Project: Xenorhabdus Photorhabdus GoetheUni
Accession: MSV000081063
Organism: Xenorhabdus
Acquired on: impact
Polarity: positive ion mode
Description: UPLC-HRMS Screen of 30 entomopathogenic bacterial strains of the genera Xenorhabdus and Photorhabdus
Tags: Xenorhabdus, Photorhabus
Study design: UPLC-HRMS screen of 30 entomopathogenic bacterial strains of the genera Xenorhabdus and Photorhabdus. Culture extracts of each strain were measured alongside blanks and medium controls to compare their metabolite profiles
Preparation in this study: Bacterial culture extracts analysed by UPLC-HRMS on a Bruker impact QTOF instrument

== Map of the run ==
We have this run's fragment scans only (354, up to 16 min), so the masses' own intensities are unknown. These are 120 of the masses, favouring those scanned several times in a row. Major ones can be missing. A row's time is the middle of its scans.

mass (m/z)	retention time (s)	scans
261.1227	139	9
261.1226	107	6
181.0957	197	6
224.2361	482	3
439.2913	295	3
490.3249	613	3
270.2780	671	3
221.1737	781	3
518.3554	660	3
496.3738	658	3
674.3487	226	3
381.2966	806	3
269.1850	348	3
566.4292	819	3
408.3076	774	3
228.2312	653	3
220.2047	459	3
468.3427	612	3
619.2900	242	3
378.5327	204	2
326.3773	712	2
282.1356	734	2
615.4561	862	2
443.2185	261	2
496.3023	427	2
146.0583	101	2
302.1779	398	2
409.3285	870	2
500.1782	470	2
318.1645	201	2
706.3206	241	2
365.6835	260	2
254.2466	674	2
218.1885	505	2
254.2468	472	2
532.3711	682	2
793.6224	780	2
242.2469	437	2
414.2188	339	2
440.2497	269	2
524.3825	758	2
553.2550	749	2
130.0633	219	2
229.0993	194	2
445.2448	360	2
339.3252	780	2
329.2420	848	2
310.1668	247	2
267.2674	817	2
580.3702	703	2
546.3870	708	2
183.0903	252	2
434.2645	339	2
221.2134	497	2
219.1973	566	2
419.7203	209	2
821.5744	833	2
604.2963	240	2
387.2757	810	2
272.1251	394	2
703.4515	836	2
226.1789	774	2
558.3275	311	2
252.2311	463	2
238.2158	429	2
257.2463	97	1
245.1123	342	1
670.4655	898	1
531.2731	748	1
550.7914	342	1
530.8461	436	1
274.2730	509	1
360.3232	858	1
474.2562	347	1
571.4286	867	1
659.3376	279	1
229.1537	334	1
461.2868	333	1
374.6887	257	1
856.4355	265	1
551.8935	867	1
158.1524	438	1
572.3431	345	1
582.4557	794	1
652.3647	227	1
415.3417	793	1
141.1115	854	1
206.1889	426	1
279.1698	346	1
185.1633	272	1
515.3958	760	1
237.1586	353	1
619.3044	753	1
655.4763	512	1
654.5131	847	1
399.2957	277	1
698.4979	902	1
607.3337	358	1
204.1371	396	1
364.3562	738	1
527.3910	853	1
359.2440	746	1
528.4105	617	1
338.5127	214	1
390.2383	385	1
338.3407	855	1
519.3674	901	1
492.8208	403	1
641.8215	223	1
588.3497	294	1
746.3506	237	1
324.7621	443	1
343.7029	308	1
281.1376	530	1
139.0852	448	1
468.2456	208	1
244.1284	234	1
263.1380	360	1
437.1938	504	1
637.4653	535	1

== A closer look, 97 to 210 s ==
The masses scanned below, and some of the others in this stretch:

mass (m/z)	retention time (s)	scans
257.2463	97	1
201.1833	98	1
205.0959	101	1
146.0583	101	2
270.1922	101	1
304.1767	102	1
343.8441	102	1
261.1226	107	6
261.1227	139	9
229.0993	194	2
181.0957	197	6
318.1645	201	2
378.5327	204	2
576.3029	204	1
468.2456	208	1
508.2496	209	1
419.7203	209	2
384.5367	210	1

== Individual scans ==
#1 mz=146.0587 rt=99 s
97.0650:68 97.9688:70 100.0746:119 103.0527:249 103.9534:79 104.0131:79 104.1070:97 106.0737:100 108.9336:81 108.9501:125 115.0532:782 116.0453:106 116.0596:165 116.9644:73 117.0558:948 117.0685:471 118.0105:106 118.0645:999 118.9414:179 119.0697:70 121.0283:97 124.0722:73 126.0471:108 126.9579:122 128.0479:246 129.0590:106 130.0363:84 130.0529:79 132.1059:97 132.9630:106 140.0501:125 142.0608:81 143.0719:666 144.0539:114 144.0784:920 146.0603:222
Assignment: The ion is C9H8NO+. May be an in-source fragment.

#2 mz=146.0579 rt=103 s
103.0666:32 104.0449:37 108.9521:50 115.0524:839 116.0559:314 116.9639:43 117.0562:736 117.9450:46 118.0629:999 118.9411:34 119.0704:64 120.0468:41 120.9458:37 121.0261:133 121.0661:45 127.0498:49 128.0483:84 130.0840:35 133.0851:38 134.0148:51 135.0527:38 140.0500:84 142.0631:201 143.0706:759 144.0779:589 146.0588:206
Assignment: The ion is C9H8NO+. This scan alone may not settle the call. Some main peaks are unassigned, so the spectrum may be mixed.

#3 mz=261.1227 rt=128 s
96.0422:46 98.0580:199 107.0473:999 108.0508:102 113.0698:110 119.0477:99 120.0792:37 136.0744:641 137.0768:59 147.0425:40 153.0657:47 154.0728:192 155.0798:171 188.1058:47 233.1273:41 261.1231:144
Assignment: Neutral formula C14H16N2O3 ([M+H]+); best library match cyclo(tyrosyl-prolyl), SMILES Oc1ccc(CC2N=C(O)C3CCCN3C2=O)cc1. Belongs to Carboxylic acids and derivatives.
Fragment ions:
  261.1231 = C14H17N2O3+ (precursor)
  233.1273 = C13H17N2O2+ loss of CO
  188.1058 = C12H14NO+ loss of C2H3NO2
  155.0798 = C7H11N2O2+ from *C1N=C(O)C2CCCN2C1=O
  153.0657 = C7H9N2O2+ from *C1N=C(O)C2CCCN2C1=O
  147.0425 = C9H7O2+ loss of C5H10N2O
  136.0744 = C8H10NO+ tyrosine immonium
  119.0477 = C8H7O+ loss of C6H10N2O2
  113.0698 = C5H9N2O+ loss of C9H8O2
  107.0473 = C7H7O+ hydroxybenzyl
  98.0580 = C5H8NO+ loss of C9H9NO2

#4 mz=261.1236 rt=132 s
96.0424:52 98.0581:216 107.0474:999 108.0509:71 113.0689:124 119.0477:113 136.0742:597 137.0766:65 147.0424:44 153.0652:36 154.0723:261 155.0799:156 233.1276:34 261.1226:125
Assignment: [M+H]+, C14H16N2O3, O=C1C(Cc2ccc(O)cc2)N=C(O)C2CCCN12, cyclo(tyrosyl-prolyl) [level 2]. Class: Organic acids and derivatives / Carboxylic acids and derivatives.
Fragment ions:
  261.1226 = C14H17N2O3+ (precursor)
  233.1276 = C13H17N2O2+ loss of CO
  155.0799 = C7H11N2O2+ from *C1N=C(O)C2CCCN2C1=O
  153.0652 = C7H9N2O2+ from *C1N=C(O)C2CCCN2C1=O
  147.0424 = C9H7O2+ loss of C5H10N2O
  136.0742 = C8H10NO+ tyrosine immonium
  119.0477 = C8H7O+ loss of C6H10N2O2
  113.0689 = C5H9N2O+ loss of C9H8O2
  107.0474 = C7H7O+ hydroxybenzyl
  98.0581 = C5H8NO+ loss of C9H9NO2

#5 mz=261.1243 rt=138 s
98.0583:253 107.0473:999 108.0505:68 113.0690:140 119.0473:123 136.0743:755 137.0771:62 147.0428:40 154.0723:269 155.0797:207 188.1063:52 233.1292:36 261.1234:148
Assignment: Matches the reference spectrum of cyclo(tyrosyl-prolyl). Formula C14H16N2O3, ion [M+H]+, structure O=C1C(Cc2ccc(O)cc2)N=C(O)C2CCCN12. (Organic acids and derivatives > Carboxylic acids and derivatives).
Fragment ions:
  261.1234 = C14H17N2O3+ (precursor)
  188.1063 = C12H14NO+ loss of C2H3NO2
  155.0797 = C7H11N2O2+ from *C1N=C(O)C2CCCN2C1=O
  147.0428 = C9H7O2+ loss of C5H10N2O
  136.0743 = C8H10NO+ tyrosine immonium
  119.0473 = C8H7O+ loss of C6H10N2O2
  113.0690 = C5H9N2O+ loss of C9H8O2
  107.0473 = C7H7O+ hydroxybenzyl
  98.0583 = C5H8NO+ loss of C9H9NO2

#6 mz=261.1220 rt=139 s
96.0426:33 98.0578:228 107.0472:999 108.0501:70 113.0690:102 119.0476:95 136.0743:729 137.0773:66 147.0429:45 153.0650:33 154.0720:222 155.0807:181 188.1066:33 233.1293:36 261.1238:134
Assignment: Neutral formula C14H16N2O3 ([M+H]+); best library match cyclo(tyrosyl-prolyl), SMILES O=C1C(Cc2ccc(O)cc2)N=C(O)C2CCCN12. Compound class: Organic acids and derivatives / Carboxylic acids and derivatives.
Fragment ions:
  261.1238 = C14H17N2O3+ (precursor)
  188.1066 = C12H14NO+ loss of C2H3NO2
  155.0807 = C7H11N2O2+ from *C1N=C(O)C2CCCN2C1=O
  153.0650 = C7H9N2O2+ from *C1N=C(O)C2CCCN2C1=O
  147.0429 = C9H7O2+ loss of C5H10N2O
  136.0743 = C8H10NO+ tyrosine immonium
  119.0476 = C8H7O+ loss of C6H10N2O2
  113.0690 = C5H9N2O+ loss of C9H8O2
  107.0472 = C7H7O+ hydroxybenzyl
  98.0578 = C5H8NO+ loss of C9H9NO2
  96.0426 = C5H6NO+ loss of C9H11NO2

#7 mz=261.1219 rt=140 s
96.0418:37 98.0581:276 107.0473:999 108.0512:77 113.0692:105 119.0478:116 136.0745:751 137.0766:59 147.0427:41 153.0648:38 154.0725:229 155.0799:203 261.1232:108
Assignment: cyclo(tyrosyl-prolyl), C14H16N2O3, [M+H]+, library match (level 2). SMILES O=C1C(Cc2ccc(O)cc2)N=C(O)C2CCCN12. Compound class: Organic acids and derivatives > Carboxylic acids and derivatives.
Fragment ions:
  261.1232 = C14H17N2O3+ (precursor)
  155.0799 = C7H11N2O2+ from *C1N=C(O)C2CCCN2C1=O
  153.0648 = C7H9N2O2+ from *C1N=C(O)C2CCCN2C1=O
  147.0427 = C9H7O2+ loss of C5H10N2O
  136.0745 = C8H10NO+ tyrosine immonium
  119.0478 = C8H7O+ loss of C6H10N2O2
  113.0692 = C5H9N2O+ loss of C9H8O2
  107.0473 = C7H7O+ hydroxybenzyl
  98.0581 = C5H8NO+ loss of C9H9NO2

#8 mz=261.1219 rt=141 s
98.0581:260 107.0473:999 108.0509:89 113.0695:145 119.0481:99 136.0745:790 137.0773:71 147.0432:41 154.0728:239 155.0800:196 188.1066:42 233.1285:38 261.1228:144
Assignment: [M+H]+, C14H16N2O3, O=C1C(Cc2ccc(O)cc2)N=C(O)C2CCCN12, cyclo(tyrosyl-prolyl) [level 2]. Belongs to Organic acids and derivatives / Carboxylic acids and derivatives.
Fragment ions:
  261.1228 = C14H17N2O3+ (precursor)
  233.1285 = C13H17N2O2+ loss of CO
  188.1066 = C12H14NO+ loss of C2H3NO2
  155.0800 = C7H11N2O2+ from *C1N=C(O)C2CCCN2C1=O
  147.0432 = C9H7O2+ loss of C5H10N2O
  136.0745 = C8H10NO+ tyrosine immonium
  119.0481 = C8H7O+ loss of C6H10N2O2
  113.0695 = C5H9N2O+ loss of C9H8O2
  107.0473 = C7H7O+ hydroxybenzyl
  98.0581 = C5H8NO+ loss of C9H9NO2

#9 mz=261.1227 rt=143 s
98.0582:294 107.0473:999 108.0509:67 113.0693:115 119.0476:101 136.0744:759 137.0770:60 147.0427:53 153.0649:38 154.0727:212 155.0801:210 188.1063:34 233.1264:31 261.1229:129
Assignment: [M+H]+ of cyclo(tyrosyl-prolyl) (C14H16N2O3); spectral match. O=C1C(Cc2ccc(O)cc2)N=C(O)C2CCCN12. Class: Organic acids and derivatives > Carboxylic acids and derivatives.
Fragment ions:
  261.1229 = C14H17N2O3+ (precursor)
  233.1264 = C13H17N2O2+ loss of CO
  188.1063 = C12H14NO+ loss of C2H3NO2
  155.0801 = C7H11N2O2+ from *C1N=C(O)C2CCCN2C1=O
  153.0649 = C7H9N2O2+ from *C1N=C(O)C2CCCN2C1=O
  147.0427 = C9H7O2+ loss of C5H10N2O
  136.0744 = C8H10NO+ tyrosine immonium
  119.0476 = C8H7O+ loss of C6H10N2O2
  113.0693 = C5H9N2O+ loss of C9H8O2
  107.0473 = C7H7O+ hydroxybenzyl
  98.0582 = C5H8NO+ loss of C9H9NO2

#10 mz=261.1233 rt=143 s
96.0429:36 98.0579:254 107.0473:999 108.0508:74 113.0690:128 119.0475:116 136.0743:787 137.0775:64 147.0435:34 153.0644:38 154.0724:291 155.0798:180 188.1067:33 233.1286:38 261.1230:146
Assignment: C14H16N2O3, seen as [M+H]+. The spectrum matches cyclo(tyrosyl-prolyl), O=C1C(Cc2ccc(O)cc2)N=C(O)C2CCCN12 (MSI level 2). Belongs to Carboxylic acids and derivatives.
Fragment ions:
  261.1230 = C14H17N2O3+ (precursor)
  233.1286 = C13H17N2O2+ loss of CO
  188.1067 = C12H14NO+ loss of C2H3NO2
  155.0798 = C7H11N2O2+ from *C1N=C(O)C2CCCN2C1=O
  153.0644 = C7H9N2O2+ from *C1N=C(O)C2CCCN2C1=O
  147.0435 = C9H7O2+ loss of C5H10N2O
  136.0743 = C8H10NO+ tyrosine immonium
  119.0475 = C8H7O+ loss of C6H10N2O2
  113.0690 = C5H9N2O+ loss of C9H8O2
  107.0473 = C7H7O+ hydroxybenzyl
  98.0579 = C5H8NO+ loss of C9H9NO2

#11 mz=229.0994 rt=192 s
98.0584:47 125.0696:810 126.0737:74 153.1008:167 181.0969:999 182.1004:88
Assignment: Tentatively cyclo(methionylpropyl), CSCCC1NC(=O)C2CCCN2C1=O or a related isomer (C10H16N2O2S, [M+H]+). Estimated probability 0.59.
Fragment ions:
  181.0969 = C9H13N2O2+ loss of CH4S
  153.1008 = C8H13N2O+ loss of C2H4OS
  125.0696 = C6H9N2O+ loss of C4H8OS
  98.0584 = C5H8NO+ loss of C5H9NOS

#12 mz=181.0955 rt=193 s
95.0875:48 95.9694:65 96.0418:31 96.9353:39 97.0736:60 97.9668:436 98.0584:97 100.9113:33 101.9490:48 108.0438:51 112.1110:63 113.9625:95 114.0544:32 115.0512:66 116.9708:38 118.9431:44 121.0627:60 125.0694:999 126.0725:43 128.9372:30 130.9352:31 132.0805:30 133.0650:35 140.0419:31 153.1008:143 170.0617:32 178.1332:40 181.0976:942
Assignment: Tentative composition C9H13N2O2+. This scan alone may not settle the call. Estimated probability 0.81.
Fragment ions:
  153.1008 = C8H13N2O+ loss of CO
  125.0694 = C6H9N2O+ loss of C3H4O
  121.0627 = C8H9O+ loss of CH4N2O
  108.0438 = C6H6NO+ loss of C3H7NO
  98.0584 = C5H8NO+ loss of C4H5NO
  97.0736 = C5H9N2+ loss of C4H4O2

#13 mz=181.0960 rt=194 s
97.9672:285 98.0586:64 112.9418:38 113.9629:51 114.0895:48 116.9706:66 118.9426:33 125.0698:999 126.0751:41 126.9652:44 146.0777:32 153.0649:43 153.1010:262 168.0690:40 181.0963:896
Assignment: Tentative composition C9H13N2O2+. This scan alone may not settle the call. Estimated probability 0.81.
Fragment ions:
  181.0963 = C9H13N2O2+ (precursor)
  153.1010 = C8H13N2O+ loss of CO
  153.0649 = C7H9N2O2+ loss of C2H4
  125.0698 = C6H9N2O+ loss of C3H4O
  114.0895 = C6H12NO+ loss of C3HNO
  98.0586 = C5H8NO+ loss of C4H5NO

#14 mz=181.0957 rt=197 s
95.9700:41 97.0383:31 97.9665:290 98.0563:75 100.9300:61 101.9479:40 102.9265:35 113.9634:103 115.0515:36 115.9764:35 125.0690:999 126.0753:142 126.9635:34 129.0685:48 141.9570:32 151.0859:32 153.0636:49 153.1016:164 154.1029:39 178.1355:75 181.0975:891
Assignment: Tentative composition C9H13N2O2+. This scan alone may not settle the call. Estimated probability 0.80.
Fragment ions:
  153.1016 = C8H13N2O+ loss of CO
  153.0636 = C7H9N2O2+ loss of C2H4
  125.0690 = C6H9N2O+ loss of C3H4O

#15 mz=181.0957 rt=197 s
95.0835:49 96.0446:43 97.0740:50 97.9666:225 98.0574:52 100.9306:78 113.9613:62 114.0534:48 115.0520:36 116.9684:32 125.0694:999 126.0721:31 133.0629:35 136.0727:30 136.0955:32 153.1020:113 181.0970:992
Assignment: Tentative composition C9H13N2O2+. This scan alone may not settle the call. Estimated probability 0.80.
Fragment ions:
  181.0970 = C9H13N2O2+ (precursor)
  153.1020 = C8H13N2O+ loss of CO
  125.0694 = C6H9N2O+ loss of C3H4O
  114.0534 = C5H8NO2+ loss of C4H5N
  98.0574 = C5H8NO+ loss of C4H5NO
  97.0740 = C5H9N2+ loss of C4H4O2
  96.0446 = C5H6NO+ loss of C4H7NO
  95.0835 = C7H11+ loss of C2H2N2O2

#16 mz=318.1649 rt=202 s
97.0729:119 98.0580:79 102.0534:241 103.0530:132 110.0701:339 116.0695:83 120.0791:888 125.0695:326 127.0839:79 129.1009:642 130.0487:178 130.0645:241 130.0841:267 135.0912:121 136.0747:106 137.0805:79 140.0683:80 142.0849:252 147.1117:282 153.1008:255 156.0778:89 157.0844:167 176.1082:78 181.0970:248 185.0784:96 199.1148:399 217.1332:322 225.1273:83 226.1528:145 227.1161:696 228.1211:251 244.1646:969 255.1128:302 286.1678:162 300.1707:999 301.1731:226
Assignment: Tentative composition C13H24N3O6+. Estimated probability 0.60.
Fragment ions:
  244.1646 = C11H22N3O3+ loss of C2H2O3
  226.1528 = C11H20N3O2+ loss of C2H4O4
  185.0784 = C9H13O4+ loss of C4H11N3O2
  181.0970 = C9H13N2O2+ loss of C4H11NO4
  157.0844 = C8H13O3+ loss of C5H11N3O3
  156.0778 = C11H10N+
  153.1008 = C8H13N2O+ loss of C5H11NO5
  147.1117 = C6H15N2O2+ loss of C7H9NO4
  142.0849 = C7H12NO2+ loss of C6H12N2O4
  140.0683 = C7H10NO2+ loss of C6H14N2O4
  137.0805 = C5H13O4+ loss of C8H11N3O2
  136.0747 = C8H10NO+ loss of C5H14N2O5
  135.0912 = C8H11N2+ loss of C5H13NO6
  130.0841 = C6H12NO2+ loss of C7H12N2O4
  130.0645 = C9H8N+
  130.0487 = C5H8NO3+ loss of C8H16N2O3
  129.1009 = C6H13N2O+ loss of C7H11NO5
  127.0839 = C6H11N2O+ loss of C7H13NO5
  125.0695 = C6H9N2O+ loss of C7H15NO5
  120.0791 = C8H10N+ loss of C5H14N2O6
  116.0695 = C5H10NO2+
  110.0701 = C5H8N3+
  103.0530 = C8H7+
  102.0534 = C4H8NO2+
  98.0580 = C5H8NO+

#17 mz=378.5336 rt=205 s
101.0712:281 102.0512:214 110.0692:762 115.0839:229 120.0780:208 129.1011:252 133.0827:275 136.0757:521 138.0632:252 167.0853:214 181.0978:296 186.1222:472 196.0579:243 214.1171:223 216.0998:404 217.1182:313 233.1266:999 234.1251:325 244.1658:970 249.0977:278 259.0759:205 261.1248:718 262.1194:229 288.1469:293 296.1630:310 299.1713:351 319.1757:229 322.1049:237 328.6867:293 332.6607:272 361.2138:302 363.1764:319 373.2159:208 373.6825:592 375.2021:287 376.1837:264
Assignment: Low-mass fragments fit 115.0839 C5H11N2O+, 101.0712 C4H9N2O+.

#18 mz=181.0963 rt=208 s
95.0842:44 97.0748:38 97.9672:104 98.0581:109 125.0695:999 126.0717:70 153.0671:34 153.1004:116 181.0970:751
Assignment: Tentative composition C9H13N2O2+. This scan alone may not settle the call. Estimated probability 0.89.
Fragment ions:
  181.0970 = C9H13N2O2+ (precursor)
  153.1004 = C8H13N2O+ loss of CO
  125.0695 = C6H9N2O+ loss of C3H4O
  98.0581 = C5H8NO+ loss of C4H5NO
  95.0842 = C7H11+ loss of C2H2N2O2

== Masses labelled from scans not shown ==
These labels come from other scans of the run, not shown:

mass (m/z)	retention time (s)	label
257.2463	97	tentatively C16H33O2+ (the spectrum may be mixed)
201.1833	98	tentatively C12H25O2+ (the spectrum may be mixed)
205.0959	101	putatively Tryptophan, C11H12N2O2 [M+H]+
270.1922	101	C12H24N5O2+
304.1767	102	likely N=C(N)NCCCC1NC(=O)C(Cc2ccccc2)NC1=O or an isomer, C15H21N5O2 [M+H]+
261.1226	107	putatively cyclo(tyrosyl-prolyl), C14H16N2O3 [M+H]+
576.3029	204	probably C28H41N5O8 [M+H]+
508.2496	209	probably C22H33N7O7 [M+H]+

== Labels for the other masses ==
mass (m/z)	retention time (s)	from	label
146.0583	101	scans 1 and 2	probably C9H8NO+
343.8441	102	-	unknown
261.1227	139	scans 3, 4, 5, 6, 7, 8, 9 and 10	putatively cyclo(tyrosyl-prolyl), C14H16N2O3 [M+H]+
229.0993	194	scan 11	tentatively cyclo(methionylpropyl) or an isomer, C10H16N2O2S [M+H]+
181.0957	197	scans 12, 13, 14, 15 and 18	tentatively C9H13N2O2+
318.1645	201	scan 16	tentatively C13H24N3O6+
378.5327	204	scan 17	unknown
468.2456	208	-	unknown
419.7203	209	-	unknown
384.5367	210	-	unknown